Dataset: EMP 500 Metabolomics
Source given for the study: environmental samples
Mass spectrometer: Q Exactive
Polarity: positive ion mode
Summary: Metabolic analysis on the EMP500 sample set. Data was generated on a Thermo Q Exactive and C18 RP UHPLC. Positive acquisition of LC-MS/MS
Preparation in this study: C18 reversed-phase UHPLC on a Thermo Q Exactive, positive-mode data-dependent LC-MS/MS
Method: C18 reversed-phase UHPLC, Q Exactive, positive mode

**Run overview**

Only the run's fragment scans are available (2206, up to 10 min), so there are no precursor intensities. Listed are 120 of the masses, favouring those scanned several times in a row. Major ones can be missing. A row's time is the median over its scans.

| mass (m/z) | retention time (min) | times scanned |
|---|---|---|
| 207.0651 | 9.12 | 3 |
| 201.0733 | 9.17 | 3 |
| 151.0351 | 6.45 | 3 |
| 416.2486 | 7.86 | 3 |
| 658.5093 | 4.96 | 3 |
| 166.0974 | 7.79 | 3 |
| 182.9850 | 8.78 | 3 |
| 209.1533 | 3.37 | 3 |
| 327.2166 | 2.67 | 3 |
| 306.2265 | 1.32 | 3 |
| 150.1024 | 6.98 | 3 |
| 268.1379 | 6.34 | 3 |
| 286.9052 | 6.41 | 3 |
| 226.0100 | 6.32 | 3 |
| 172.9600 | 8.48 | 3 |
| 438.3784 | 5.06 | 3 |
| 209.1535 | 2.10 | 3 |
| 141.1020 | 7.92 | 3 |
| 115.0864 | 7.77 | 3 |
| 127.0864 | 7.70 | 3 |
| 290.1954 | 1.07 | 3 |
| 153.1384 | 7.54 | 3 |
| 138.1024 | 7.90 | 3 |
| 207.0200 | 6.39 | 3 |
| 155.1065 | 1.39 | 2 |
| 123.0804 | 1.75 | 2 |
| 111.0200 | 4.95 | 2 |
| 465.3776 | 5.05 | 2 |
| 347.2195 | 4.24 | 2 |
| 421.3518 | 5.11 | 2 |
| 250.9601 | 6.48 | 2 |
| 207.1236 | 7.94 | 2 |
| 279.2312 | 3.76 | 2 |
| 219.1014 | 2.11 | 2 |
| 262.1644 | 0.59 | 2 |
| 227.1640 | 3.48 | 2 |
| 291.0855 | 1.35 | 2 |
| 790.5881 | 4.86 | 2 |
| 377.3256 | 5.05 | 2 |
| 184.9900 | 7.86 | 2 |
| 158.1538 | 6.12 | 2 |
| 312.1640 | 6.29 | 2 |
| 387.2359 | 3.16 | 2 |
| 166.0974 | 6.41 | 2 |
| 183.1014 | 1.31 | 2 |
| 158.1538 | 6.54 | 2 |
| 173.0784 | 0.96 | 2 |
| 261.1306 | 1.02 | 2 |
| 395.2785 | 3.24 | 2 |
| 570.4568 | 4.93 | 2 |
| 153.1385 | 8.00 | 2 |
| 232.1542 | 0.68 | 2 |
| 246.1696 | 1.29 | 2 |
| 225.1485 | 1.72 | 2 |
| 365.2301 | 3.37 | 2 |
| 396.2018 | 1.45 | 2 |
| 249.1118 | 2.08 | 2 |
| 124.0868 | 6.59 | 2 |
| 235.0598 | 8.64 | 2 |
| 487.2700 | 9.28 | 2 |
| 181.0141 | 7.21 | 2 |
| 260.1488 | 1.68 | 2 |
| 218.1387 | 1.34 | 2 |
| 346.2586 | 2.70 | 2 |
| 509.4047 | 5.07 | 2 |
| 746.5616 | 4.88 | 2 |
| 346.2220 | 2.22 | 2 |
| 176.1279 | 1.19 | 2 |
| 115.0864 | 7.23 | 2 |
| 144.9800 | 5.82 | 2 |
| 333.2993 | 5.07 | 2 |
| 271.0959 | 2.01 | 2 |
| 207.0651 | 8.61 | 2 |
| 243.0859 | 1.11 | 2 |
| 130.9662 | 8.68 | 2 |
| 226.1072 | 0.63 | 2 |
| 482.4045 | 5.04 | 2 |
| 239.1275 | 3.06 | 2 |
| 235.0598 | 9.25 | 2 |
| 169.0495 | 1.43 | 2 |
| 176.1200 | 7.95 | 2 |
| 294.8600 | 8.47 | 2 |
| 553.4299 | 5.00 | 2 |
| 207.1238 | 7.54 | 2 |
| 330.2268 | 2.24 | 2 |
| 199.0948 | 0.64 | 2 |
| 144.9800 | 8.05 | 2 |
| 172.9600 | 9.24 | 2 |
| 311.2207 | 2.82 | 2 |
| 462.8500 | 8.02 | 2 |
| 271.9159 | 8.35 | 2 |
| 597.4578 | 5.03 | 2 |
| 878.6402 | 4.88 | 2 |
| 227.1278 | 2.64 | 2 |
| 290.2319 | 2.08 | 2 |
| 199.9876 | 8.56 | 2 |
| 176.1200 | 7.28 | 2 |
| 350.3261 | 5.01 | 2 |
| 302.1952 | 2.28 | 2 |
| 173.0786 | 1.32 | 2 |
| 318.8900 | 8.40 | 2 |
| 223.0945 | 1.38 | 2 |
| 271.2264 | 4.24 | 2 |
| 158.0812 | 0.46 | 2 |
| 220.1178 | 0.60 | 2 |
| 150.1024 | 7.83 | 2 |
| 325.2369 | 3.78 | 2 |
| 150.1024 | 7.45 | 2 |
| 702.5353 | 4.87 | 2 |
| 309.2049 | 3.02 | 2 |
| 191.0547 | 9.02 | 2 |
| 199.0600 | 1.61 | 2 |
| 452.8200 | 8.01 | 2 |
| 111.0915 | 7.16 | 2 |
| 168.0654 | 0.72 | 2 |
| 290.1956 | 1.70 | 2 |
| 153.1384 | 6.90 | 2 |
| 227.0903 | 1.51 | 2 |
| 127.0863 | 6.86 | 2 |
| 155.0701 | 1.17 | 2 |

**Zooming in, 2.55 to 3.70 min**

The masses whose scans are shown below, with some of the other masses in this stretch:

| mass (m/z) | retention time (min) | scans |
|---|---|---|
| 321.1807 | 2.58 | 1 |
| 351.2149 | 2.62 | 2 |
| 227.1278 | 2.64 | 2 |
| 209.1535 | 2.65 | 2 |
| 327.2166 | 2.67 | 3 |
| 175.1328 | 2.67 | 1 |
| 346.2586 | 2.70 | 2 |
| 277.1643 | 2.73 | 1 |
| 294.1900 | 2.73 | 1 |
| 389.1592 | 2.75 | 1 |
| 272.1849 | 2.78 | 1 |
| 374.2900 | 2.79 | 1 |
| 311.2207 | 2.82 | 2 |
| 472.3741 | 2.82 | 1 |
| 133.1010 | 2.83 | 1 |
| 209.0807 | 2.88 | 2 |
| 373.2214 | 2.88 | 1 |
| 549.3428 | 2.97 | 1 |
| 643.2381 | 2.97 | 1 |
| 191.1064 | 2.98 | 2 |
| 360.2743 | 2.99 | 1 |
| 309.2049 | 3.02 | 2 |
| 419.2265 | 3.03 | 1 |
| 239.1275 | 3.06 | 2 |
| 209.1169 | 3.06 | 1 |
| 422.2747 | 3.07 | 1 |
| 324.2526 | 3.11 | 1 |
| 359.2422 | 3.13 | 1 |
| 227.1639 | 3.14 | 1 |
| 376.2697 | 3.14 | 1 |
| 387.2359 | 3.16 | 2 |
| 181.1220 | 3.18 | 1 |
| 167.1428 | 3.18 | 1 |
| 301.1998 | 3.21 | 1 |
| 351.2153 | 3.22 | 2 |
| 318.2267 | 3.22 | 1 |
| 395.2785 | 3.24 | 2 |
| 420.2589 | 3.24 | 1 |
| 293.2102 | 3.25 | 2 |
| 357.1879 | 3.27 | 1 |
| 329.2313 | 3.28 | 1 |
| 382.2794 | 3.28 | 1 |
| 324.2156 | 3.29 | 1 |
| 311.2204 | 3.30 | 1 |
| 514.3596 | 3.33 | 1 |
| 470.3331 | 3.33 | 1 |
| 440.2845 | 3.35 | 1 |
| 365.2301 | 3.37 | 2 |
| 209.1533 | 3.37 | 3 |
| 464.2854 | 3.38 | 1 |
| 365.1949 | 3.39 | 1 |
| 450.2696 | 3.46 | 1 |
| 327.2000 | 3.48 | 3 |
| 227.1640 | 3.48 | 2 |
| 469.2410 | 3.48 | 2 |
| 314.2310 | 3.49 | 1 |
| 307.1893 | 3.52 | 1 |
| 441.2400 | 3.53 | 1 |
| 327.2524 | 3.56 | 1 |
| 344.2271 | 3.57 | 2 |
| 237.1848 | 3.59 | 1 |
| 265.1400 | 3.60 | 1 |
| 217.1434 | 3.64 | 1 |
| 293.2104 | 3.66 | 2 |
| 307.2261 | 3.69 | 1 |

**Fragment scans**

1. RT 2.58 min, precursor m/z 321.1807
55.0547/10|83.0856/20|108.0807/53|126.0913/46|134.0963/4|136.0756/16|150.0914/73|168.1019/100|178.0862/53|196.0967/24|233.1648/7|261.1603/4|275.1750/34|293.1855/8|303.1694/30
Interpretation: Ion C17H25N2O4+, likely [M+H]+ of C17H24N2O4; structure open. Estimated probability 0.92.
Peaks: 55.0547: C4H7+; 83.0856: C6H11+; 108.0807: C7H10N+; 126.0913: C7H12NO+; 134.0963: C9H12N+; 136.0756: C8H10NO+; 150.0914: C9H12NO+; 168.1019: C9H14NO2+; 178.0862: C10H12NO2+; 196.0967: C10H14NO3+; 233.1648: C14H21N2O+ loss of C3H4O3; 261.1603: C15H21N2O2+ loss of C2H4O2; 275.1750: C16H23N2O2+ loss of CH2O2; 293.1855: C16H25N2O3+ loss of CO; 303.1694: C17H23N2O3+ loss of H2O

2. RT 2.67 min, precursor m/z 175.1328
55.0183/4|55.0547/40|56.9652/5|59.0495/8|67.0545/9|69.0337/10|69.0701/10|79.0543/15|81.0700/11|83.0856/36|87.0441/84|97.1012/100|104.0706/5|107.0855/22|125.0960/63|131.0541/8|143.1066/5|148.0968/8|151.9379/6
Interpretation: Ion C9H19O3+, likely [M+H]+ of C9H18O3; structure open. Estimated probability 0.99.
Peaks: 55.0183: C3H3O+; 55.0547: C4H7+; 59.0495: C3H7O+; 67.0545: C5H7+; 69.0337: C4H5O+; 69.0701: C5H9+; 79.0543: C6H7+; 81.0700: C6H9+; 83.0856: C6H11+ loss of C3H8O3; 87.0441: C4H7O2+ loss of C5H12O; 97.1012: C7H13+ loss of C2H6O3; 107.0855: C8H11+; 125.0960: C8H13O+; 143.1066: C8H15O2+ loss of CH4O

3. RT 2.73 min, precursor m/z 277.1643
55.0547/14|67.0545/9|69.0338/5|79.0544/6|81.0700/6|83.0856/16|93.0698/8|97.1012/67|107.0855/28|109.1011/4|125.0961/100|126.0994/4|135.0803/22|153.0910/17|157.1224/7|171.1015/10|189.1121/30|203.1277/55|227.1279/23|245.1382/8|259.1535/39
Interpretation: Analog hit: MG 9:1;O2 | [M+H]+ | delta +14.0157 | +CH2. Likely C13H24O6, observed as [M+H]+. The scaffold is a hypothesis.
Peaks: 55.0547: C4H7+; 67.0545: C5H7+; 69.0338: C4H5O+; 79.0544: C6H7+; 81.0700: C6H9+; 83.0856: C6H11+; 93.0698: C7H9+; 97.1012: C7H13+; 107.0855: C8H11+; 109.1011: C8H13+; 125.0961: C8H13O+; 135.0803: C9H11O+; 157.1224: C9H17O2+; 171.1015: C9H15O3+; 189.1121: C9H17O4+ loss of C4H8O2; 203.1277: C10H19O4+ loss of C3H6O2; 227.1279: C12H19O4+; 245.1382: C12H21O5+ loss of CH4O; 259.1535: C13H23O5+ loss of H2O

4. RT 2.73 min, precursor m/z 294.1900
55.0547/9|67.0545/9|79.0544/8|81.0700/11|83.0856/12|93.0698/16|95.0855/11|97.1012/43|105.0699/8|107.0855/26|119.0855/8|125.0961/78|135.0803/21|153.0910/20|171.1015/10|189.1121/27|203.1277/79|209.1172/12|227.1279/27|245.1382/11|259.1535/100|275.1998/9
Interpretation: Comes out with scan 3, and the two masses fit one molecule, C13H24O6, as [M+H]+ there and [M+NH4]+ here. Likely the lipid MG 10:1;O2 (C13H24O6, [M+NH4]+). Estimated probability 0.75.
Peaks: 55.0547: C4H7+; 67.0545: C5H7+; 79.0544: C6H7+; 81.0700: C6H9+; 83.0856: C6H11+; 93.0698: C7H9+; 95.0855: C7H11+; 97.1012: C7H13+; 105.0699: C8H9+; 107.0855: C8H11+; 119.0855: C9H11+; 125.0961: C8H13O+; 135.0803: C9H11O+; 153.0910: C9H13O2+; 189.1121: C9H17O4+; 203.1277: C10H19O4+ loss of C3H9NO2; 209.1172: C12H17O3+; 227.1279: C12H19O4+; 245.1382: C12H21O5+; 259.1535: C13H23O5+ loss of H2O + NH3

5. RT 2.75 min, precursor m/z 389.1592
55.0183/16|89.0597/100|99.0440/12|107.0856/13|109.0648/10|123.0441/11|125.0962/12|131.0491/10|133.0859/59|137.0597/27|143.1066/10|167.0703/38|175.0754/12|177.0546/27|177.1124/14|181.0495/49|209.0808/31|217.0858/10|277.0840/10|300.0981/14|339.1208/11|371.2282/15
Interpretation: Composition C21H25O7+; not identified further. Estimated probability 1.00.
Peaks: 55.0183: C3H3O+; 89.0597: C4H9O2+; 99.0440: C5H7O2+; 107.0856: C8H11+; 109.0648: C7H9O+; 123.0441: C7H7O2+; 125.0962: C8H13O+; 131.0491: C9H7O+; 133.0859: C6H13O3+; 137.0597: C8H9O2+; 143.1066: C8H15O2+; 167.0703: C9H11O3+; 175.0754: C11H11O2+; 177.0546: C10H9O3+; 177.1124: C8H17O4+; 181.0495: C9H9O4+; 209.0808: C11H13O4+; 217.0858: C13H13O3+; 300.0981: C17H16O5+•

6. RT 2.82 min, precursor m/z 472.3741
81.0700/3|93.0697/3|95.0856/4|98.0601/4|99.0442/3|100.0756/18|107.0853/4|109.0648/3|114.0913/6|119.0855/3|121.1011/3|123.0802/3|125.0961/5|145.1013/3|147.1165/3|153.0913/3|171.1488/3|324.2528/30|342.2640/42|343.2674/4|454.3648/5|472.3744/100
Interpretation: Best ion formula, uncertain: C25H50N3O5+. Estimated probability 0.57.
Peaks: 81.0700: C6H9+; 93.0697: C7H9+; 95.0856: C7H11+; 98.0601: C5H8NO+; 99.0442: C5H7O2+; 100.0756: C5H10NO+; 107.0853: C8H11+; 109.0648: C7H9O+; 114.0913: C6H12NO+; 119.0855: C9H11+; 121.1011: C9H13+; 123.0802: C8H11O+; 125.0961: C8H13O+; 145.1013: C11H13+; 147.1165: C11H15+; 153.0913: C9H13O2+; 171.1488: C9H19N2O+; 324.2528: C19H34NO3+; 342.2640: C19H36NO4+; 454.3648: C25H48N3O4+ loss of H2O; 472.3744: precursor

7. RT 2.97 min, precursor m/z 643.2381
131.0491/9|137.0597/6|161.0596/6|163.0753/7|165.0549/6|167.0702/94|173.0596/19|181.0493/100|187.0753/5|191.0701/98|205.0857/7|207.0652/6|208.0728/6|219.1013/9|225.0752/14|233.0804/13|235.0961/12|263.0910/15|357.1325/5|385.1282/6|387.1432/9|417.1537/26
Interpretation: Ion C33H39O13+, likely [M+H]+ of C33H38O13; structure open. Estimated probability 0.89.
Peaks: 131.0491: C9H7O+; 137.0597: C8H9O2+; 161.0596: C10H9O2+; 163.0753: C10H11O2+; 165.0549: C9H9O3+; 167.0702: C9H11O3+; 173.0596: C11H9O2+; 181.0493: C9H9O4+; 187.0753: C12H11O2+; 191.0701: C11H11O3+; 205.0857: C12H13O3+; 207.0652: C11H11O4+; 219.1013: C13H15O3+; 225.0752: C11H13O5+; 233.0804: C13H13O4+; 235.0961: C13H15O4+; 263.0910: C14H15O5+; 357.1325: C20H21O6+; 385.1282: C21H21O7+; 387.1432: C21H23O7+; 417.1537: C22H25O8+

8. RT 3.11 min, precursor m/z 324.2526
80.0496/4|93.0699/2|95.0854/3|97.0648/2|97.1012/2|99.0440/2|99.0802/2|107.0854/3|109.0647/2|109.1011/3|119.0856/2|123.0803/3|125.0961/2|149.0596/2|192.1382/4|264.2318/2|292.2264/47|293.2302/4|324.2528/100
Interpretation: Composition C19H34NO3+; not identified further. Estimated probability 0.98.
Peaks: 80.0496: C5H6N+; 93.0699: C7H9+; 95.0854: C7H11+; 97.0648: C6H9O+; 97.1012: C7H13+; 99.0440: C5H7O2+; 99.0802: C6H11O+; 107.0854: C8H11+; 109.0647: C7H9O+; 109.1011: C8H13+; 119.0856: C9H11+; 123.0803: C8H11O+; 125.0961: C8H13O+; 149.0596: C9H9O2+; 192.1382: C12H18NO+; 264.2318: C17H30NO+ loss of C2H4O2; 292.2264: C18H30NO2+ loss of CH4O; 324.2528: precursor

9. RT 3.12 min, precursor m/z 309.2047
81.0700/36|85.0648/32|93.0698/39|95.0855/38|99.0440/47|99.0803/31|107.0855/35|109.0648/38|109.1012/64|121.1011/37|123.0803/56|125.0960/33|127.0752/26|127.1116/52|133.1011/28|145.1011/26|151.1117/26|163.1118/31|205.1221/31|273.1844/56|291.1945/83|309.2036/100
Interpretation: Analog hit: FA 18:3;O2 | [M+H-H2O]+ | delta +15.9949 | +O. Ion formula C18H29O4+. The link is tentative.
Peaks: 81.0700: C6H9+; 85.0648: C5H9O+; 93.0698: C7H9+; 95.0855: C7H11+; 99.0440: C5H7O2+; 99.0803: C6H11O+; 107.0855: C8H11+; 109.0648: C7H9O+; 109.1012: C8H13+; 121.1011: C9H13+; 123.0803: C8H11O+; 125.0960: C8H13O+; 127.0752: C7H11O2+; 133.1011: C10H13+; 145.1011: C11H13+; 151.1117: C10H15O+; 163.1118: C11H15O+; 205.1221: C13H17O2+; 291.1945: C18H27O3+ loss of H2O; 309.2036: precursor

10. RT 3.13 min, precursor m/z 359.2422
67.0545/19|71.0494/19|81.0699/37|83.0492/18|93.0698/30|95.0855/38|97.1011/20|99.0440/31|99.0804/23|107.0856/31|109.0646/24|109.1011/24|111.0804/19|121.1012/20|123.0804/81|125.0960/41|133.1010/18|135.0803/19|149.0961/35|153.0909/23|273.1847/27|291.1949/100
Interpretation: Ion C19H35O6+, likely [M+H]+ of C19H34O6; structure open. Estimated probability 0.90.
Peaks: 67.0545: C5H7+; 71.0494: C4H7O+; 81.0699: C6H9+; 83.0492: C5H7O+; 93.0698: C7H9+; 95.0855: C7H11+; 97.1011: C7H13+; 99.0440: C5H7O2+; 99.0804: C6H11O+; 107.0856: C8H11+; 109.0646: C7H9O+; 109.1011: C8H13+; 111.0804: C7H11O+; 121.1012: C9H13+; 123.0804: C8H11O+; 125.0960: C8H13O+; 133.1010: C10H13+; 135.0803: C9H11O+; 149.0961: C10H13O+; 153.0909: C9H13O2+; 273.1847: C18H25O2+; 291.1949: C18H27O3+

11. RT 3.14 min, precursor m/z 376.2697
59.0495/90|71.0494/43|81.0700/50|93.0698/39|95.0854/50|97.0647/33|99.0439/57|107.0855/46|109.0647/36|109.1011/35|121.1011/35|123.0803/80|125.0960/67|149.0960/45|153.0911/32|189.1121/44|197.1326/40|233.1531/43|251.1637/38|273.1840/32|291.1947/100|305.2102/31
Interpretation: Appears at about the same time as scan 10, and the two masses fit one molecule, C19H34O6, as [M+H]+ there and [M+NH4]+ here. That would make the ion C19H38NO6+.
Peaks: 59.0495: C3H7O+; 71.0494: C4H7O+; 81.0700: C6H9+; 93.0698: C7H9+; 95.0854: C7H11+; 97.0647: C6H9O+; 99.0439: C5H7O2+; 107.0855: C8H11+; 109.0647: C7H9O+; 109.1011: C8H13+; 121.1011: C9H13+; 123.0803: C8H11O+; 125.0960: C8H13O+; 149.0960: C10H13O+; 153.0911: C9H13O2+; 189.1121: C9H17O4+; 197.1326: C15H17+; 273.1840: C18H25O2+; 291.1947: C18H27O3+; 305.2102: C19H29O3+

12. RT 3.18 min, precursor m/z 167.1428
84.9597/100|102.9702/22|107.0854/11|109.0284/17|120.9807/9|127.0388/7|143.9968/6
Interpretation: Composition C11H19O+; not identified further. This scan alone may not settle the call. Much of the strong signal is not assigned to this ion.

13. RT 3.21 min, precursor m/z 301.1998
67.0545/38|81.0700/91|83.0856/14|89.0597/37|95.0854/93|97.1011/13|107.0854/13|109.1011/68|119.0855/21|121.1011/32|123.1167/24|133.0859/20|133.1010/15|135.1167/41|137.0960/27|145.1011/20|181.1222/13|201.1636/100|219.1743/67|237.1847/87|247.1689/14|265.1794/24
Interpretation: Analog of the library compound (O=C(O)CCCCCCCCCCC(=O)CCCCC(=O)O); mass difference -14.0157, -CH2. So [M+H]+ of C16H28O5. Probably one CH2 fewer (demethylated form or lower homolog); the site is not known. The link is tentative.
Peaks: 67.0545: C5H7+; 81.0700: C6H9+; 83.0856: C6H11+; 95.0854: C7H11+; 97.1011: C7H13+; 107.0854: C8H11+; 109.1011: C8H13+; 119.0855: C9H11+; 121.1011: C9H13+; 123.1167: C9H15+; 133.1010: C10H13+; 135.1167: C10H15+; 137.0960: C9H13O+; 145.1011: C11H13+; 181.1222: C11H17O2+; 201.1636: C15H21+; 219.1743: C15H23O+; 237.1847: C15H25O2+ loss of CH2O2 + H2O; 247.1689: C16H23O2+ loss of 3 H2O; 265.1794: C16H25O3+ loss of 2 H2O

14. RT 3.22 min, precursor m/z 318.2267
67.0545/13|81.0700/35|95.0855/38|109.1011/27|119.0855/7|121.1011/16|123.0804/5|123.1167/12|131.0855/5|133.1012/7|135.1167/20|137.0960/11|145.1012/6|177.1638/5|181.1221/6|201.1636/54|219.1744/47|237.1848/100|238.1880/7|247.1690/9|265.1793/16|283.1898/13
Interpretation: Elutes with scan 13, and together they fit one molecule, C16H28O5, as [M+H]+ there and [M+NH4]+ here. That would make the ion C16H32NO5+.
Peaks: 67.0545: C5H7+; 81.0700: C6H9+; 95.0855: C7H11+; 109.1011: C8H13+; 119.0855: C9H11+; 121.1011: C9H13+; 123.0804: C8H11O+; 123.1167: C9H15+; 131.0855: C10H11+; 133.1012: C10H13+; 135.1167: C10H15+; 137.0960: C9H13O+; 145.1012: C11H13+; 177.1638: C13H21+; 201.1636: C15H21+; 219.1744: C15H23O+; 237.1848: C15H25O2+; 247.1690: C16H23O2+; 265.1793: C16H25O3+ loss of 2 H2O + NH3; 283.1898: C16H27O4+ loss of H2O + NH3

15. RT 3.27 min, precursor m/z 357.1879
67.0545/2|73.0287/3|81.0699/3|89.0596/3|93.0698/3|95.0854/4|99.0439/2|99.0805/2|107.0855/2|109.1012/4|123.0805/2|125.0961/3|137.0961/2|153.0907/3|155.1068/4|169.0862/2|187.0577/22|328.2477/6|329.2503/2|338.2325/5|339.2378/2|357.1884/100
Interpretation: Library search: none. Ranked ion formulas (unconfirmed): C16H30NaO7+ 0.11. Fragments with one fitting formula: 155.1068 C9H15O2+, 137.0961 C9H13O+, 125.0961 C8H13O+, 123.0805 C8H11O+, 109.1012 C8H13+, 107.0855 C8H11+, 99.0805 C6H11O+, 99.0439 C5H7O2+, 95.0854 C7H11+, 93.0698 C7H9+, 89.0596 C4H9O2+, 81.0699 C6H9+, 73.0287 C3H5O2+, 67.0545 C5H7+.

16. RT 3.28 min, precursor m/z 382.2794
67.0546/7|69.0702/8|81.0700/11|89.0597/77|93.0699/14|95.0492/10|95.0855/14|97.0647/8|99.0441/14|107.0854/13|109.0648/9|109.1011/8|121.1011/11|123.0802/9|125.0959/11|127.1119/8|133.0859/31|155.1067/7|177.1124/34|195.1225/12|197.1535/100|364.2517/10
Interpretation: Ion C18H40NO7+, likely [M+NH4]+ of C18H36O7; structure open. Estimated probability 0.88.
Structure candidates for C18H36O7 [M+NH4]+, most likely first: 0.40 O=C(CCCCCCCCCO)OCCOCCOCCOCCO; 0.03 CCCCCC(O)CCCC(=O)OCCOCCOCCOCCO (in silico); 0.57 not listed
Peaks: 67.0546: C5H7+; 69.0702: C5H9+; 81.0700: C6H9+; 89.0597: C4H9O2+; 93.0699: C7H9+; 95.0492: C6H7O+; 95.0855: C7H11+; 97.0647: C6H9O+; 99.0441: C5H7O2+; 107.0854: C8H11+; 109.0648: C7H9O+; 109.1011: C8H13+; 121.1011: C9H13+; 123.0802: C8H11O+; 125.0959: C8H13O+; 127.1119: C8H15O+; 133.0859: C6H13O3+; 155.1067: C9H15O2+; 177.1124: C8H17O4+; 195.1225: C8H19O5+; 197.1535: C12H21O2+

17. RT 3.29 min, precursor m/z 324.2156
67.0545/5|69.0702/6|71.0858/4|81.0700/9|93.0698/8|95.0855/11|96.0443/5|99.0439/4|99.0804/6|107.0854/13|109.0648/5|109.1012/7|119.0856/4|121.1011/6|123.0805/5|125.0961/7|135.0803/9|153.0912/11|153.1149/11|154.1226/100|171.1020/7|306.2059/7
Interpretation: Composition C18H30NO4+; not identified further. Estimated probability 1.00.
Peaks: 67.0545: C5H7+; 69.0702: C5H9+; 71.0858: C5H11+; 81.0700: C6H9+; 93.0698: C7H9+; 95.0855: C7H11+; 96.0443: C5H6NO+; 99.0439: C5H7O2+; 99.0804: C6H11O+; 107.0854: C8H11+; 109.0648: C7H9O+; 109.1012: C8H13+; 119.0856: C9H11+; 121.1011: C9H13+; 123.0805: C8H11O+; 125.0961: C8H13O+; 135.0803: C9H11O+; 153.0912: C9H13O2+; 154.1226: C9H16NO+; 171.1020: C9H15O3+; 306.2059: C18H28NO3+ loss of H2O

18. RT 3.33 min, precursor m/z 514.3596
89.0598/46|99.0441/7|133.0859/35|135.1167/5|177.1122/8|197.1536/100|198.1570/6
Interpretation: Best ion formula, uncertain: C24H52NO10+. This scan alone may not settle the call. Estimated probability 0.51.
Structure candidates for C24H48O10 [M+NH4]+, most likely first: 0.07 CC(O)COC(C)COC(C)COC(C)COC(C)COC(C)COC(C)COC(C)C(=O)O (in silico); 0.04 CC(O)COC(C)COC(C)COC(C)C(=O)OC(C)COC(C)COC(C)COC(C)CO; 0.89 not listed
Peaks: 89.0598: C4H9O2+; 99.0441: C5H7O2+; 133.0859: C6H13O3+; 135.1167: C10H15+; 177.1122: C8H17O4+; 197.1536: C12H21O2+

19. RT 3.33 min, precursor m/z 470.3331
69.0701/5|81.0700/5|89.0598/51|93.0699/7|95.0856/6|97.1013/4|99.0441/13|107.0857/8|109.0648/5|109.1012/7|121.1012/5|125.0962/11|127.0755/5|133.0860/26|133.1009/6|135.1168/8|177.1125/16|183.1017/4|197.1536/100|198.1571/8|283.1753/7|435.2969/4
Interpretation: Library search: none. No confident formula. Fragments with one fitting formula: 135.1168 C10H15+, 133.1009 C10H13+, 133.0860 C6H13O3+, 125.0962 C8H13O+, 109.1012 C8H13+, 107.0857 C8H11+, 99.0441 C5H7O2+, 95.0856 C7H11+, 93.0699 C7H9+, 89.0598 C4H9O2+, 81.0700 C6H9+, 69.0701 C5H9+.

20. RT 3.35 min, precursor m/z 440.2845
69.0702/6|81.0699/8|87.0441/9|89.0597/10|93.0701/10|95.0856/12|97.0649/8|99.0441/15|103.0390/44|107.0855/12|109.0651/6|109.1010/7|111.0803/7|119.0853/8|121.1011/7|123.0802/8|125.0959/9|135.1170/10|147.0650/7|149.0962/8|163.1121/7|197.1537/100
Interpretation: Ion C20H42NO9+, likely [M+NH4]+ of C20H38O9; structure open. Estimated probability 0.77.
Peaks: 69.0702: C5H9+; 81.0699: C6H9+; 87.0441: C4H7O2+; 89.0597: C4H9O2+; 93.0701: C7H9+; 95.0856: C7H11+; 97.0649: C6H9O+; 99.0441: C5H7O2+; 103.0390: C4H7O3+; 107.0855: C8H11+; 109.0651: C7H9O+; 109.1010: C8H13+; 111.0803: C7H11O+; 119.0853: C9H11+; 121.1011: C9H13+; 123.0802: C8H11O+; 125.0959: C8H13O+; 135.1170: C10H15+; 147.0650: C6H11O4+; 149.0962: C10H13O+; 163.1121: C11H15O+; 197.1537: C12H21O2+

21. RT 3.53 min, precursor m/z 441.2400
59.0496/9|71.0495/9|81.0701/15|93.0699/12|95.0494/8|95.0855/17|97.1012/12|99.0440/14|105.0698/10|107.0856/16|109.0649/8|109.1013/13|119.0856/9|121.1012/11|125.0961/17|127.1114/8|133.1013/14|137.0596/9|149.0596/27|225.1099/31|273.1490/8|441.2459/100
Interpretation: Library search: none. No confident formula. Fragments with one fitting formula: 133.1013 C10H13+, 127.1114 C8H15O+, 125.0961 C8H13O+, 121.1012 C9H13+, 119.0856 C9H11+, 109.1013 C8H13+, 109.0649 C7H9O+, 107.0856 C8H11+, 105.0698 C8H9+, 99.0440 C5H7O2+, 97.1012 C7H13+, 95.0855 C7H11+, 95.0494 C6H7O+, 93.0699 C7H9+, 81.0701 C6H9+, 71.0495 C4H7O+, 59.0496 C3H7O+.

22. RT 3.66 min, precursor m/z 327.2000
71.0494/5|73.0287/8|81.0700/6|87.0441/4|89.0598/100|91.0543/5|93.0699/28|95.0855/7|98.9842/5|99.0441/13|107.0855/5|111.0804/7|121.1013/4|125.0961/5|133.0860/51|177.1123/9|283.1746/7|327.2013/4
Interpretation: [M+H]+ of C14H30O8, probably heptaethylene glycol, OCCOCCOCCOCCOCCOCCOCCO. Estimated probability 0.82.
Structure candidates for C14H30O8 [M+H]+, most likely first: 0.82 heptaethylene glycol, OCCOCCOCCOCCOCCOCCOCCO; 0.18 not listed
Peaks: 71.0494: C4H7O+; 73.0287: C3H5O2+; 81.0700: C6H9+; 87.0441: C4H7O2+; 89.0598: C4H9O2+; 91.0543: C7H7+; 93.0699: C7H9+; 95.0855: C7H11+; 99.0441: C5H7O2+; 107.0855: C8H11+; 111.0804: C7H11O+; 121.1013: C9H13+; 125.0961: C8H13O+; 133.0860: C6H13O3+; 177.1123: C8H17O4+; 283.1746: C12H27O7+ loss of C2H4O; 327.2013: precursor

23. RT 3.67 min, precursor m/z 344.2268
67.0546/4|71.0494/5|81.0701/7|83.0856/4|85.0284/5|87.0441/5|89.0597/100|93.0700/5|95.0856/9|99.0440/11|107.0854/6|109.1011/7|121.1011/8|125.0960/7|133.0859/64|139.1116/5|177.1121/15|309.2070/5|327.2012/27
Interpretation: Tentatively heptaethylene glycol, OCCOCCOCCOCCOCCOCCOCCO (C14H30O8, [M+NH4]+). Estimated probability 0.63.
Structure candidates for C14H30O8 [M+NH4]+, most likely first: 0.63 heptaethylene glycol, OCCOCCOCCOCCOCCOCCOCCO; 0.37 not listed
Peaks: 67.0546: C5H7+; 71.0494: C4H7O+; 81.0701: C6H9+; 83.0856: C6H11+; 85.0284: C4H5O2+; 87.0441: C4H7O2+; 89.0597: C4H9O2+; 93.0700: C7H9+; 95.0856: C7H11+; 99.0440: C5H7O2+; 107.0854: C8H11+; 109.1011: C8H13+; 121.1011: C9H13+; 125.0960: C8H13O+; 133.0859: C6H13O3+; 139.1116: C9H15O+; 177.1121: C8H17O4+; 327.2012: C14H31O8+ loss of NH3

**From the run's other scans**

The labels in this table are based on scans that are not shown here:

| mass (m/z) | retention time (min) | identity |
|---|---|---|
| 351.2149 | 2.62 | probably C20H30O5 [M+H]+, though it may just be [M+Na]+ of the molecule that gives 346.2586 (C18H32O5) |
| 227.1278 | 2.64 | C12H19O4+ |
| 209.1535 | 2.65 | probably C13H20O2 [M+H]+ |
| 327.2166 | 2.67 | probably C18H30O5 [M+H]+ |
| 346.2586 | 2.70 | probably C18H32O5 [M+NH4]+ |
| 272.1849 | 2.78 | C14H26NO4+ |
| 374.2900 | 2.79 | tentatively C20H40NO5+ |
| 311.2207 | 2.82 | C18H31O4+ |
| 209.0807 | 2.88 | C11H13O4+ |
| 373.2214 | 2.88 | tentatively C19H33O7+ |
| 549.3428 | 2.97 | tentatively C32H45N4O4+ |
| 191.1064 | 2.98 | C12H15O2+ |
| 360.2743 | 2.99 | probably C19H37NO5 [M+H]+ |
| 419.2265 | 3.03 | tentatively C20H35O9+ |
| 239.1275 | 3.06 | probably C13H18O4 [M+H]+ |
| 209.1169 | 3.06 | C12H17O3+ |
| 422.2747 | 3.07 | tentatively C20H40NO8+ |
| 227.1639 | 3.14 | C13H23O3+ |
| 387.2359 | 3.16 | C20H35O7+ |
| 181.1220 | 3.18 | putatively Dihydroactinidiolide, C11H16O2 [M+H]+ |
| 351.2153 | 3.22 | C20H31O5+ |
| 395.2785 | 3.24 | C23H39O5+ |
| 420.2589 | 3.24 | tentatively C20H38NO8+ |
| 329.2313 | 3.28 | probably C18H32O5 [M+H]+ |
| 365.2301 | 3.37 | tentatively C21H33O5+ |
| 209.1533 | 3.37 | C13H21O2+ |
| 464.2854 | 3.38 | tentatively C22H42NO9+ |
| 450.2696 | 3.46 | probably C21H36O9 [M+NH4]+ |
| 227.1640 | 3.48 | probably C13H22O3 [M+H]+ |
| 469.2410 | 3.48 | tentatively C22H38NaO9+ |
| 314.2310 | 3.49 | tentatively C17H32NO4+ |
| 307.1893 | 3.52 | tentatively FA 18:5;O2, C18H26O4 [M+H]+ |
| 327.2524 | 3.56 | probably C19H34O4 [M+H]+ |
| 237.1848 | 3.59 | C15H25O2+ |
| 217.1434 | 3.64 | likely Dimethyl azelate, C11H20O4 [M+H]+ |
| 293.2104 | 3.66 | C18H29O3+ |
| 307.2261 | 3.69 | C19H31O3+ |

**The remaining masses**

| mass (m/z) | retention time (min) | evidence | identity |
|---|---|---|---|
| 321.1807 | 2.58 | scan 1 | probably C17H24N2O4 [M+H]+ |
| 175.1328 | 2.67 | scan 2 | probably C9H18O3 [M+H]+ |
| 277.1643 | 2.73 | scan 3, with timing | probably [M+H]+ of the molecule that gives 294.1900 (likely MG 10:1;O2) |
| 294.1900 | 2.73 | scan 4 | likely MG 10:1;O2, C13H24O6 [M+NH4]+ |
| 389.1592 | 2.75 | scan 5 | C21H25O7+ |
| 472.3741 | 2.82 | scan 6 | tentatively C25H50N3O5+ |
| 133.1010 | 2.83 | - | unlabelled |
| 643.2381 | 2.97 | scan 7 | probably C33H38O13 [M+H]+ |
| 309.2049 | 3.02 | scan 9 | C18H29O4+ |
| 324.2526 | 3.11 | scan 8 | C19H34NO3+ |
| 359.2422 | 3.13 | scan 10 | probably C19H34O6 [M+H]+ |
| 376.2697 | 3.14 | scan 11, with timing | probably [M+NH4]+ of the molecule that gives 359.2422 (C19H34O6) |
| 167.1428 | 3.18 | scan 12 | probably C11H19O+ (the spectrum may be mixed) |
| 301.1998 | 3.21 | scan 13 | probably C16H28O5 [M+H]+ |
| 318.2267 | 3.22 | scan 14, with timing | probably [M+NH4]+ of the molecule that gives 301.1998 (C16H28O5) |
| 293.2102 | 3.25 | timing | probably [M+H-2H2O]+ of the molecule that gives 329.2313 (C18H32O5) |
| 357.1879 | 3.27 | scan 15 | unlabelled |
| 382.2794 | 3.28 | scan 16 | probably C18H36O7 [M+NH4]+ |
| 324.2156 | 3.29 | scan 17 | C18H30NO4+ |
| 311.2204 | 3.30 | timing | probably [M+H-H2O]+ of the molecule that gives 329.2313 (C18H32O5) |
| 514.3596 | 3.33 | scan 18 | tentatively C24H52NO10+ |
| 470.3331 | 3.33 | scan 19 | unlabelled |
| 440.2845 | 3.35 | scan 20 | probably C20H38O9 [M+NH4]+ |
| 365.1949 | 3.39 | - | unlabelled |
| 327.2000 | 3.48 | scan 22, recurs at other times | likely heptaethylene glycol, C14H30O8 [M+H]+, usually a lab contaminant (perhaps background, or a peak's tail) |
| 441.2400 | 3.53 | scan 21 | unlabelled |
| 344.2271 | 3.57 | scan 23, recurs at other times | tentatively heptaethylene glycol, C14H30O8 [M+NH4]+, usually a lab contaminant (perhaps background, or a peak's tail) |
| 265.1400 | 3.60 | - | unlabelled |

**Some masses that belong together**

- At 2.73 min, 2 masses probably come from one molecule, likely MG 10:1;O2 (C13H24O6): 294.1900 [M+NH4]+ and 277.1643 [M+H]+.
- At 3.13 min, 2 masses probably come from one molecule, C19H34O6: 359.2422 [M+H]+ and 376.2697 [M+NH4]+.
- At 3.21 min, 2 masses probably come from one molecule, C16H28O5: 301.1998 [M+H]+ and 318.2267 [M+NH4]+.
- At 3.28 min, 3 masses probably come from one molecule, C18H32O5: 329.2313 [M+H]+, 311.2204 [M+H-H2O]+ and 293.2102 [M+H-2H2O]+.